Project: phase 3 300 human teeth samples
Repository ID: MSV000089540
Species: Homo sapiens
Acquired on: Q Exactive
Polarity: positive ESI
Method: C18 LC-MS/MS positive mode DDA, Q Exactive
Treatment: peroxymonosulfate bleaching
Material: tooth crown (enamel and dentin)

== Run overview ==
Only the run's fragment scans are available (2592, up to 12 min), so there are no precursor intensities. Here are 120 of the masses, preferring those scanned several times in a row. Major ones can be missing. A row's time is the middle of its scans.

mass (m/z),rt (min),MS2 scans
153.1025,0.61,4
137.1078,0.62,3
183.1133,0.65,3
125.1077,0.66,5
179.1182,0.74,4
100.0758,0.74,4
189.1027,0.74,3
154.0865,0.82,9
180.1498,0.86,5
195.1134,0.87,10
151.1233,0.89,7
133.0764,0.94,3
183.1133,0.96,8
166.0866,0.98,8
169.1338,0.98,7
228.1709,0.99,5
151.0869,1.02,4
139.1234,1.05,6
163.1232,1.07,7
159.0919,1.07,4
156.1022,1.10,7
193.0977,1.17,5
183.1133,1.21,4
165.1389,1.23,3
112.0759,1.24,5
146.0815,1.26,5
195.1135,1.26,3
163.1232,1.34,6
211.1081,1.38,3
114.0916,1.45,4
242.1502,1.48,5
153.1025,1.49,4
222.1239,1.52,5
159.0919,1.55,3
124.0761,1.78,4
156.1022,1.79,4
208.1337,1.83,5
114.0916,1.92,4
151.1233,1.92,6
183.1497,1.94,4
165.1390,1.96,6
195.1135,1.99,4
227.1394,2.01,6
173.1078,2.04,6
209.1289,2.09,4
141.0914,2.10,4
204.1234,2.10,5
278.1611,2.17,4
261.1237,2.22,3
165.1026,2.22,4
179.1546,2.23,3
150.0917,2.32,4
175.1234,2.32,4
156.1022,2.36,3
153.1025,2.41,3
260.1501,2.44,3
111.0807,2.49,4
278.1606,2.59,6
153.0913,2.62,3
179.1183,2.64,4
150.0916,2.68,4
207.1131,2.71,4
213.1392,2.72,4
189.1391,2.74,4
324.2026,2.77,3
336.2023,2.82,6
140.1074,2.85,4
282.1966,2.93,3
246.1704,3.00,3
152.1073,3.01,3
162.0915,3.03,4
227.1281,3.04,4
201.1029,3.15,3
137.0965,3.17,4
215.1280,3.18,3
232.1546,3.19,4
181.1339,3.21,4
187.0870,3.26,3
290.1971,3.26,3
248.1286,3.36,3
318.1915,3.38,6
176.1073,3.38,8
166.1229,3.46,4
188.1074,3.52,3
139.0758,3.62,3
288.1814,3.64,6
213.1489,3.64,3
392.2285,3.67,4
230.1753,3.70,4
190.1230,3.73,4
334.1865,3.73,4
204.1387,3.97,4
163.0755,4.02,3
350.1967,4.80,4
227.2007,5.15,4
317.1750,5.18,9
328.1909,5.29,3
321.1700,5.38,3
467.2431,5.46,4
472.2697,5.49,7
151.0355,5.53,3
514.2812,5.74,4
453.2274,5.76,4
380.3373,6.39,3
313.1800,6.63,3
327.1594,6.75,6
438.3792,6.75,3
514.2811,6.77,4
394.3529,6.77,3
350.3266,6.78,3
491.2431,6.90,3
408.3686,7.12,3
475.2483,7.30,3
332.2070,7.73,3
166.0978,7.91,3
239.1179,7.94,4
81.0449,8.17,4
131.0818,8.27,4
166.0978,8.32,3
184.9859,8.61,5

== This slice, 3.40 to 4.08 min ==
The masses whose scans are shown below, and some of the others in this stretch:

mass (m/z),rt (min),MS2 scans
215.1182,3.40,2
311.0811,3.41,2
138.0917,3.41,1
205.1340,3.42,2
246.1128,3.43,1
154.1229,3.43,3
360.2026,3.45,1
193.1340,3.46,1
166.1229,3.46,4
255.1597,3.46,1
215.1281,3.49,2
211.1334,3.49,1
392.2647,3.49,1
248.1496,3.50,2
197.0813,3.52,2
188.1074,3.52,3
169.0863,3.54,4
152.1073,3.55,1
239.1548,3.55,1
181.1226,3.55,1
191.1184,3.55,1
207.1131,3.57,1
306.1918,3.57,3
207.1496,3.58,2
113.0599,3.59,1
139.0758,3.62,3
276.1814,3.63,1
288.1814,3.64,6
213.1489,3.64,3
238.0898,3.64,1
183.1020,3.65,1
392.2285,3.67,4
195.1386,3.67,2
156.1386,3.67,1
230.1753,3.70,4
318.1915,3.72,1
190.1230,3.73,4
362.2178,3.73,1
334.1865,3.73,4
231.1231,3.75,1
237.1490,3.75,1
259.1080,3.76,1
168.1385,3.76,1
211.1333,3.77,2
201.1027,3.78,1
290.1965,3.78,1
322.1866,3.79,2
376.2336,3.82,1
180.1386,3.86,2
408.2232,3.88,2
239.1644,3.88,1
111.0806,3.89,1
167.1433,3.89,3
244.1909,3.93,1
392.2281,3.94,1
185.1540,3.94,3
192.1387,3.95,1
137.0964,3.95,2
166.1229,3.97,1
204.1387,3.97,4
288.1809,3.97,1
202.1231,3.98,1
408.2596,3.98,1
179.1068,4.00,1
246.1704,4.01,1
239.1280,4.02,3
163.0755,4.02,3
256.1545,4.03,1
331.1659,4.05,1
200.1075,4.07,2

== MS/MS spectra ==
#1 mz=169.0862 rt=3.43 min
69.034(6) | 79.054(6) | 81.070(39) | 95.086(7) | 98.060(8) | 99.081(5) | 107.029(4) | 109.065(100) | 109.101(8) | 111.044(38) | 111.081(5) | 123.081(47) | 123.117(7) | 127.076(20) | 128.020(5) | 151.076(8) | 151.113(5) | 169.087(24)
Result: Composition C9H13O3+; not identified further. Confidence 1.00.

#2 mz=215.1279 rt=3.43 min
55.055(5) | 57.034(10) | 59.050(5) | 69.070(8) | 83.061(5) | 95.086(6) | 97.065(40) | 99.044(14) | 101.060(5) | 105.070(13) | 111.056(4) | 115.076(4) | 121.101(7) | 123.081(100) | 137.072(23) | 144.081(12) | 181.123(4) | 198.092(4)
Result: Candidate ion formulas, none certain: C11H19O4+ 0.56. The first would be C11H18O4 as [M+H]+. Fragments with one fitting formula: 123.081 C8H11O+, 99.044 C5H7O2+, 97.065 C6H9O+, 57.034 C3H5O+.

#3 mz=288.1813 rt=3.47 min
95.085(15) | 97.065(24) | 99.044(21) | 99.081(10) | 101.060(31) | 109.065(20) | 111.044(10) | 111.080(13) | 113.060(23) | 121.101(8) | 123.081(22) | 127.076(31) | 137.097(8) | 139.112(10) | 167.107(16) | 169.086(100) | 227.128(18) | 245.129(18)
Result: Ion C14H26NO5+, likely [M+NH4]+ of C14H22O5; structure open. Confidence 0.76.

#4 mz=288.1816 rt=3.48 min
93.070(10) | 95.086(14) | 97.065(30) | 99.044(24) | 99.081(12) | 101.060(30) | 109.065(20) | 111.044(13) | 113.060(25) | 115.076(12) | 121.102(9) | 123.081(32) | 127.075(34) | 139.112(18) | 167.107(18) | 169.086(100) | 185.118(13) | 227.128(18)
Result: Ion C14H26NO5+, likely [M+NH4]+ of C14H22O5; structure open. Confidence 0.76.

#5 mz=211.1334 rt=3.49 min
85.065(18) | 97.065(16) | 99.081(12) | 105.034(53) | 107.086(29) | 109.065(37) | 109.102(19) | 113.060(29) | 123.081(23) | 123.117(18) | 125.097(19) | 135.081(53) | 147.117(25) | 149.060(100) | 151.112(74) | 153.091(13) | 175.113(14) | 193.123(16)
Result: Level 4: C12H19O3+.

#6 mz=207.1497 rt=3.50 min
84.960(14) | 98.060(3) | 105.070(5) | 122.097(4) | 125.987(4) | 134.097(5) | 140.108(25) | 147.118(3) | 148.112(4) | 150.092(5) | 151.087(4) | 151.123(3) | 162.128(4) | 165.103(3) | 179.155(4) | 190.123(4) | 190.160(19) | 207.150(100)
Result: Ion C12H19N2O+, likely [M+H]+ of C12H18N2O; structure open. Confidence 0.72.
Structure candidates for C12H18N2O [M+H]+, most likely first: Oxotremorine, O=C1CCCN1CC#CCN1CCCC1 (0.35); Agrocybenine, CC1=C2NC(C)(C)CC2=NC(C)(C)C1=O (0.07); CC12CCC(C3CC(=O)NN=C31)C2(C)C (0.05); none of these (0.53)

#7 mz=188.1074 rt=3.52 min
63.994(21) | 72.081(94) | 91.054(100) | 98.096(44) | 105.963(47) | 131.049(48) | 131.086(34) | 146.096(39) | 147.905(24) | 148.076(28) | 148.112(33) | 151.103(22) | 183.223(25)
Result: Ion formula probably C12H14NO+. Confidence 0.85.

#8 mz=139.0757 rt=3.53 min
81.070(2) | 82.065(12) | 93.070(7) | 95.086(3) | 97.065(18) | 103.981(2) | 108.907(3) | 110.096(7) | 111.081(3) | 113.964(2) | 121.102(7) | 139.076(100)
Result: Ion C8H11O2+, likely [M+H]+ of C8H10O2; structure open.

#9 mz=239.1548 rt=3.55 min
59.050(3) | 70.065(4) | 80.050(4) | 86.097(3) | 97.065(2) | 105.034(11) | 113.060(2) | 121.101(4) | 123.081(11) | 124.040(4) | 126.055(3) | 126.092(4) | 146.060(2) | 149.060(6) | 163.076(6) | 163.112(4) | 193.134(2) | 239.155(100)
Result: Fragments with one fitting formula: 121.101 C9H13+, 86.097 C5H12N+, 80.050 C5H6N+. Often a marker: 86.097 (leucine or isoleucine immonium); isomers are possible.

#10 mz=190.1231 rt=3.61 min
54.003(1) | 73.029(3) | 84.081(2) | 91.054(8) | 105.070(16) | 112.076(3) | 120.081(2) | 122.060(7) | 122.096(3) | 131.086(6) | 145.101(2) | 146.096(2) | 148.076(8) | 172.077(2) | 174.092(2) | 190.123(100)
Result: Ion C12H16NO+, likely [M+H]+ of C12H15NO; structure open. Confidence 0.72.

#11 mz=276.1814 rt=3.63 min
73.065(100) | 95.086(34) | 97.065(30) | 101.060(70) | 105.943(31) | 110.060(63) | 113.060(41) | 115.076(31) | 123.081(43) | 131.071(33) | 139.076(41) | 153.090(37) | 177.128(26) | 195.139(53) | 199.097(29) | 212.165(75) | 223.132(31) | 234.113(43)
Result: Composition C13H26NO5+; not identified further. This scan alone may not settle the call. Confidence 0.93.

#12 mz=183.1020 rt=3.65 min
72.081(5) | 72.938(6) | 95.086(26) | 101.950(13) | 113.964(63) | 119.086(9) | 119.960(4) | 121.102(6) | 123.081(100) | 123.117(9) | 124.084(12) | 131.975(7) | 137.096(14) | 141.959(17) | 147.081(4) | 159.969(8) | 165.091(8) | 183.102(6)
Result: Ion C10H15O3+, likely [M+H]+ of C10H14O3; structure open. Confidence 0.81.

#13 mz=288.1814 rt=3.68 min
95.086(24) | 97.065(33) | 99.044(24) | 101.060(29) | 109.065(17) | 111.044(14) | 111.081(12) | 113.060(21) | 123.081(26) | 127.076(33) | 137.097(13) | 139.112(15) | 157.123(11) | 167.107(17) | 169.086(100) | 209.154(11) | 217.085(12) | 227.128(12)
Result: Ion C14H26NO5+, likely [M+NH4]+ of C14H22O5; structure open. Confidence 0.75.

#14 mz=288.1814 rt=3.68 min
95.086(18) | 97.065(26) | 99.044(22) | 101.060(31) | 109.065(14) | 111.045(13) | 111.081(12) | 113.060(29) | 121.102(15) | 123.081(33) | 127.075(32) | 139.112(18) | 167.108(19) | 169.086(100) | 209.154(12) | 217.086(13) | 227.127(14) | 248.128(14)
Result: Ion C14H26NO5+, likely [M+NH4]+ of C14H22O5; structure open. Confidence 0.75.

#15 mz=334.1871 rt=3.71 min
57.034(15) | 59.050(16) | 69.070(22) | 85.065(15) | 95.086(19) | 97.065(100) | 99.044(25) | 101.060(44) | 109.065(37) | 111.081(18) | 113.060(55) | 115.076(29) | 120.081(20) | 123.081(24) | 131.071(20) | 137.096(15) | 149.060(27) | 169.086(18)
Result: Ion C15H28NO7+, likely [M+NH4]+ of C15H24O7; structure open. Confidence 0.89.
Structure candidates for C15H24O7 [M+NH4]+, most likely first: CC1(C)OCC(C2OC(C)(C)OC2C2OC(C)(C)OC2=O)O1 (0.11); none of these (0.89)

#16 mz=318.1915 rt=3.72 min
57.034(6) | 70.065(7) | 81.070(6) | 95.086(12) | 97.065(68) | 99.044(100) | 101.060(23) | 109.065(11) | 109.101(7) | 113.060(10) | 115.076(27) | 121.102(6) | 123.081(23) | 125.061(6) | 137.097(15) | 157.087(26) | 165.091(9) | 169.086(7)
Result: Ion C15H28NO6+, likely [M+NH4]+ of C15H24O6; structure open. Confidence 0.89.
Structure candidates for C15H24O6 [M+NH4]+, most likely first: CC=COC1C(C2COC(C)(C)O2)OC2OC(C)(C)OC21 (0.11); none of these (0.89)

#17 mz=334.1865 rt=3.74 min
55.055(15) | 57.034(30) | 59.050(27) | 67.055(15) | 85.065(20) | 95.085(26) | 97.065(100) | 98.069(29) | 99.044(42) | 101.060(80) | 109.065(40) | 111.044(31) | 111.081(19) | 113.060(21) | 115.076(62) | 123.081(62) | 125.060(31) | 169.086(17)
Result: Ion C15H28NO7+, likely [M+NH4]+ of C15H24O7; structure open. Confidence 0.88.

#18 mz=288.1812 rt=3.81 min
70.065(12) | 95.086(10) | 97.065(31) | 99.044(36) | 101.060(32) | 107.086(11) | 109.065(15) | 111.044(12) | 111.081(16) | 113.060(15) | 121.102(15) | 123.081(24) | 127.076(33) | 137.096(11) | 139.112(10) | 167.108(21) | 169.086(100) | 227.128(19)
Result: Ion C14H26NO5+, likely [M+NH4]+ of C14H22O5; structure open. Confidence 0.77.

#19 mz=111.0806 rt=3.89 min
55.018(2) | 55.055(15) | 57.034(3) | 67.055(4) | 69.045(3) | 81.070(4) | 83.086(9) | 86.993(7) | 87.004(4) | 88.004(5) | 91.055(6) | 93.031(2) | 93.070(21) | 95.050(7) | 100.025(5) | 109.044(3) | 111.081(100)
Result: Composition C7H11O+; not identified further. Confidence 1.00.

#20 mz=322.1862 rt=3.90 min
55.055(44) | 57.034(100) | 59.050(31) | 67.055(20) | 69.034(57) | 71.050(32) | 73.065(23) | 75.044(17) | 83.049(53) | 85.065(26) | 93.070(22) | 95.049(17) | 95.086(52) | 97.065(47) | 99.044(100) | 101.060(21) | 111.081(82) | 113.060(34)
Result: Composition C14H28NO7+; not identified further. Confidence 0.97.

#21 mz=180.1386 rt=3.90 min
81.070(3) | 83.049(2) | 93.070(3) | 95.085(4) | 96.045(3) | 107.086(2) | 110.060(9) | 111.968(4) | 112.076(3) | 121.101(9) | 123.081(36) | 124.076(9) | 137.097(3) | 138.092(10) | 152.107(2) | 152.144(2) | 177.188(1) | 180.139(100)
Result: Composition C11H18NO+; not identified further. Confidence 1.00.

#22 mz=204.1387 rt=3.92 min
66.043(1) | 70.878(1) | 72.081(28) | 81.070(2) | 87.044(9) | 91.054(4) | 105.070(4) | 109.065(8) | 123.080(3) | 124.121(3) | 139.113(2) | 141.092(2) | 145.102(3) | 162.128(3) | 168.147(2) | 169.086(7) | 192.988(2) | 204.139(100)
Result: Composition C13H18NO+; not identified further. Confidence 0.99.

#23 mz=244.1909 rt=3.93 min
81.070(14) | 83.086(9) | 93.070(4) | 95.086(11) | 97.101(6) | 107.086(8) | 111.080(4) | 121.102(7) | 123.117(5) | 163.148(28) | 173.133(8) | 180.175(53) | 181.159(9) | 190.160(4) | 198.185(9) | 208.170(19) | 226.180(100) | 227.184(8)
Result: Ion C13H26NO3+, likely [M+H]+ of C13H25NO3; structure open. Confidence 0.98.
Structure candidates for C13H25NO3 [M+H]+, most likely first: 13-amino-13-oxotridecanoic acid, NC(=O)CCCCCCCCCCCC(=O)O (in silico) (0.21); none of these (0.79)

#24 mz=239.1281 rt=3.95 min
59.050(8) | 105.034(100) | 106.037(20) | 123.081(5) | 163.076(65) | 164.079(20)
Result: Ion C13H19O4+, likely [M+H]+ of C13H18O4; structure open. Confidence 0.96.
Structure candidates for C13H18O4 [M+H]+, most likely first: 2-[2-(2-methoxyethoxy)ethoxy]-1-phenylethanone, COCCOCCOCC(=O)c1ccccc1 (0.14); 1-(2-hydroxypropoxy)propan-2-yl benzoate, CC(O)COCC(C)OC(=O)c1ccccc1 (0.09); none of these (0.77)

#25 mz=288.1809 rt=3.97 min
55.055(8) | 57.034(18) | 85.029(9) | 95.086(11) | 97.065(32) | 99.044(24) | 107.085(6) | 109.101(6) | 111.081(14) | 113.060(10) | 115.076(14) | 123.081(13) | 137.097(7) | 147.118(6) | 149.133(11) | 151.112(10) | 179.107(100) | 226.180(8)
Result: Ion C14H26NO5+, likely [M+NH4]+ of C14H22O5; structure open. Confidence 0.97.

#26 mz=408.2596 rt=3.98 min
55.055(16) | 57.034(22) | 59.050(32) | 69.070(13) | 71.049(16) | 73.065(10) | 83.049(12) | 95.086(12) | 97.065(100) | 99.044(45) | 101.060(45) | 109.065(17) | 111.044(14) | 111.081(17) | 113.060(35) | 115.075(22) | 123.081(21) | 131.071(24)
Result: Ion C19H38NO8+, likely [M+NH4]+ of C19H34O8; structure open. Confidence 0.96.

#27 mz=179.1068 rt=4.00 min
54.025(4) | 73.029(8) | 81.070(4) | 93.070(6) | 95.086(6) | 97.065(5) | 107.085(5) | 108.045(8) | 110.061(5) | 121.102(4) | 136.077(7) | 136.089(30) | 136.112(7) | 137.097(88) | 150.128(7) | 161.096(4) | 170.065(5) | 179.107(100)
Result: Composition C11H15O2+; not identified further. Confidence 1.00.

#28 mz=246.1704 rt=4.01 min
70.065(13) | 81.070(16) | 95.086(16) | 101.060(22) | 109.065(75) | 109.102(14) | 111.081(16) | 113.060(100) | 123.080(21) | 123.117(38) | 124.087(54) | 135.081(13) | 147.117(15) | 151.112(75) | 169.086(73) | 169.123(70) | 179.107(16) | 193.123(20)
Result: Ion C12H24NO4+, likely [M+NH4]+ of C12H20O4; structure open. Confidence 0.98.

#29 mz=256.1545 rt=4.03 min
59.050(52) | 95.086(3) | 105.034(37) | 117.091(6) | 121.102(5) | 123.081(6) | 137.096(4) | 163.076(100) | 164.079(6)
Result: Comes out with scan 24, and together they fit one molecule, C13H18O4, as [M+H]+ there and [M+NH4]+ here. That would make the ion C13H22NO4+.
Structure candidates for C13H18O4 [M+NH4]+, most likely first: 1-(2-hydroxypropoxy)propan-2-yl benzoate, CC(O)COCC(C)OC(=O)c1ccccc1 (0.13); 1-(1-hydroxypropan-2-yloxy)propan-2-yl benzoate, CC(CO)OCC(C)OC(=O)c1ccccc1 (0.10); 2-(2-hydroxypropoxy)propyl benzoate, CC(O)COC(C)COC(=O)c1ccccc1 (0.04); 2-(1-hydroxypropan-2-yloxy)propyl benzoate, CC(CO)OC(C)COC(=O)c1ccccc1 (0.03); none of these (0.70)

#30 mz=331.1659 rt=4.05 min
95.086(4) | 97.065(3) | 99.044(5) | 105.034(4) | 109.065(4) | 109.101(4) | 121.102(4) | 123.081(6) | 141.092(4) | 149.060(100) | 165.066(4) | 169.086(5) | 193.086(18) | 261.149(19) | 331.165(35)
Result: Ion C18H23N2O4+, likely [M+H]+ of C18H22N2O4; structure open. Confidence 0.81.

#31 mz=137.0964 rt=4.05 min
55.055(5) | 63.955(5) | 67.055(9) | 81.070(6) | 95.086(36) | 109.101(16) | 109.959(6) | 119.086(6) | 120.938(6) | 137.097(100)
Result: Composition C9H13O+; not identified further. Confidence 0.99.

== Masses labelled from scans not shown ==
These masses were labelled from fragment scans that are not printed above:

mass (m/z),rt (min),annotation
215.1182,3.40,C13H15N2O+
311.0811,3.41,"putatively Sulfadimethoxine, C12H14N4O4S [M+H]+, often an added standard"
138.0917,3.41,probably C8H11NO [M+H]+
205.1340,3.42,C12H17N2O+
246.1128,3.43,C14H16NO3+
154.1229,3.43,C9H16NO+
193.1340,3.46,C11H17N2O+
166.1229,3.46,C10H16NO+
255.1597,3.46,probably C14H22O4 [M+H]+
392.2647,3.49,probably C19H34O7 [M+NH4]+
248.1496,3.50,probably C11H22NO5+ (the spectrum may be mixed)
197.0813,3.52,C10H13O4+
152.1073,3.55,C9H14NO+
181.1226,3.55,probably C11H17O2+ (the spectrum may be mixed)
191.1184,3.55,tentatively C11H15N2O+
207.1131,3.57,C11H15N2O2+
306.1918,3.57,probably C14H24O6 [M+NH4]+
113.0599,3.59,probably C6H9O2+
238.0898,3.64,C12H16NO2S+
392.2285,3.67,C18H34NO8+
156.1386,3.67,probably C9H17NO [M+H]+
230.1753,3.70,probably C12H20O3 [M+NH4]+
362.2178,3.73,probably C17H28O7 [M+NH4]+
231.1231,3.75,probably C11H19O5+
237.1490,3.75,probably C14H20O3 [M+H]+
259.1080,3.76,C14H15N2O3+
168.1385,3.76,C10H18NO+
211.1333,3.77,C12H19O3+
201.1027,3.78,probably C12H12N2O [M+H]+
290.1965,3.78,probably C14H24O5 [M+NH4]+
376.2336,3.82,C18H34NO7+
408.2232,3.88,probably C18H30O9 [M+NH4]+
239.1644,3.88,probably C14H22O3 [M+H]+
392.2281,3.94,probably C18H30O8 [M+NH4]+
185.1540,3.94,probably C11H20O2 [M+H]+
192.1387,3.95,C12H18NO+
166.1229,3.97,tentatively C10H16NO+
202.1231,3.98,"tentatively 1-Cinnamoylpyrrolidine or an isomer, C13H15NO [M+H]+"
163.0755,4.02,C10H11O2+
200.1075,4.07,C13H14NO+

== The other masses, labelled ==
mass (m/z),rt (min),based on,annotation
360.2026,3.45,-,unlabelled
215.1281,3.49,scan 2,unlabelled
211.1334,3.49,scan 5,C12H19O3+
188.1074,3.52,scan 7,tentatively C12H14NO+
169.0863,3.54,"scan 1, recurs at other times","C9H13O3+ (perhaps background, or a peak's tail)"
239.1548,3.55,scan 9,unlabelled
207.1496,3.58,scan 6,probably C12H18N2O [M+H]+
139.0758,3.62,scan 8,probably C8H10O2 [M+H]+
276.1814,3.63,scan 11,probably C13H26NO5+
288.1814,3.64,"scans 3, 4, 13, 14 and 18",probably C14H22O5 [M+NH4]+
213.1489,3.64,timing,probably [M+H]+ of the molecule that gives 230.1753 (C12H20O3)
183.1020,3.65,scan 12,probably C10H14O3 [M+H]+
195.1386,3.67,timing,probably [M+H-H2O]+ of the molecule that gives 230.1753 (C12H20O3)
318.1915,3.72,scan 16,probably C15H24O6 [M+NH4]+
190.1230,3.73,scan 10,probably C12H15NO [M+H]+
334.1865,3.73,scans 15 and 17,probably C15H24O7 [M+NH4]+
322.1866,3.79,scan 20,C14H28NO7+
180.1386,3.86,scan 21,C11H18NO+
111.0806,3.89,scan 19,C7H11O+
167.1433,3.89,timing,probably [M+H-H2O]+ of the molecule that gives 185.1540 (C11H20O2)
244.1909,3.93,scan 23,probably C13H25NO3 [M+H]+
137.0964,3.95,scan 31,C9H13O+
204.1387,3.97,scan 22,C13H18NO+
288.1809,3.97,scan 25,probably C14H22O5 [M+NH4]+
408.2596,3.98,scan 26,probably C19H34O8 [M+NH4]+
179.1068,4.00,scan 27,C11H15O2+
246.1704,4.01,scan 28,probably C12H20O4 [M+NH4]+
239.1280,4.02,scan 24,probably C13H18O4 [M+H]+
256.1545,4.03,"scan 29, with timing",probably [M+NH4]+ of the molecule that gives 239.1280 (C13H18O4)
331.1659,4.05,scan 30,probably C18H22N2O4 [M+H]+

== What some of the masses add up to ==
- At 3.70 min, 3 masses probably come from one molecule, C12H20O3: 230.1753 [M+NH4]+, 213.1489 [M+H]+ and 195.1386 [M+H-H2O]+.
- At 3.94 min, 2 masses probably come from one molecule, C11H20O2: 185.1540 [M+H]+ and 167.1433 [M+H-H2O]+.
- At 4.02 min, 2 masses probably come from one molecule, C13H18O4: 239.1280 [M+H]+ and 256.1545 [M+NH4]+.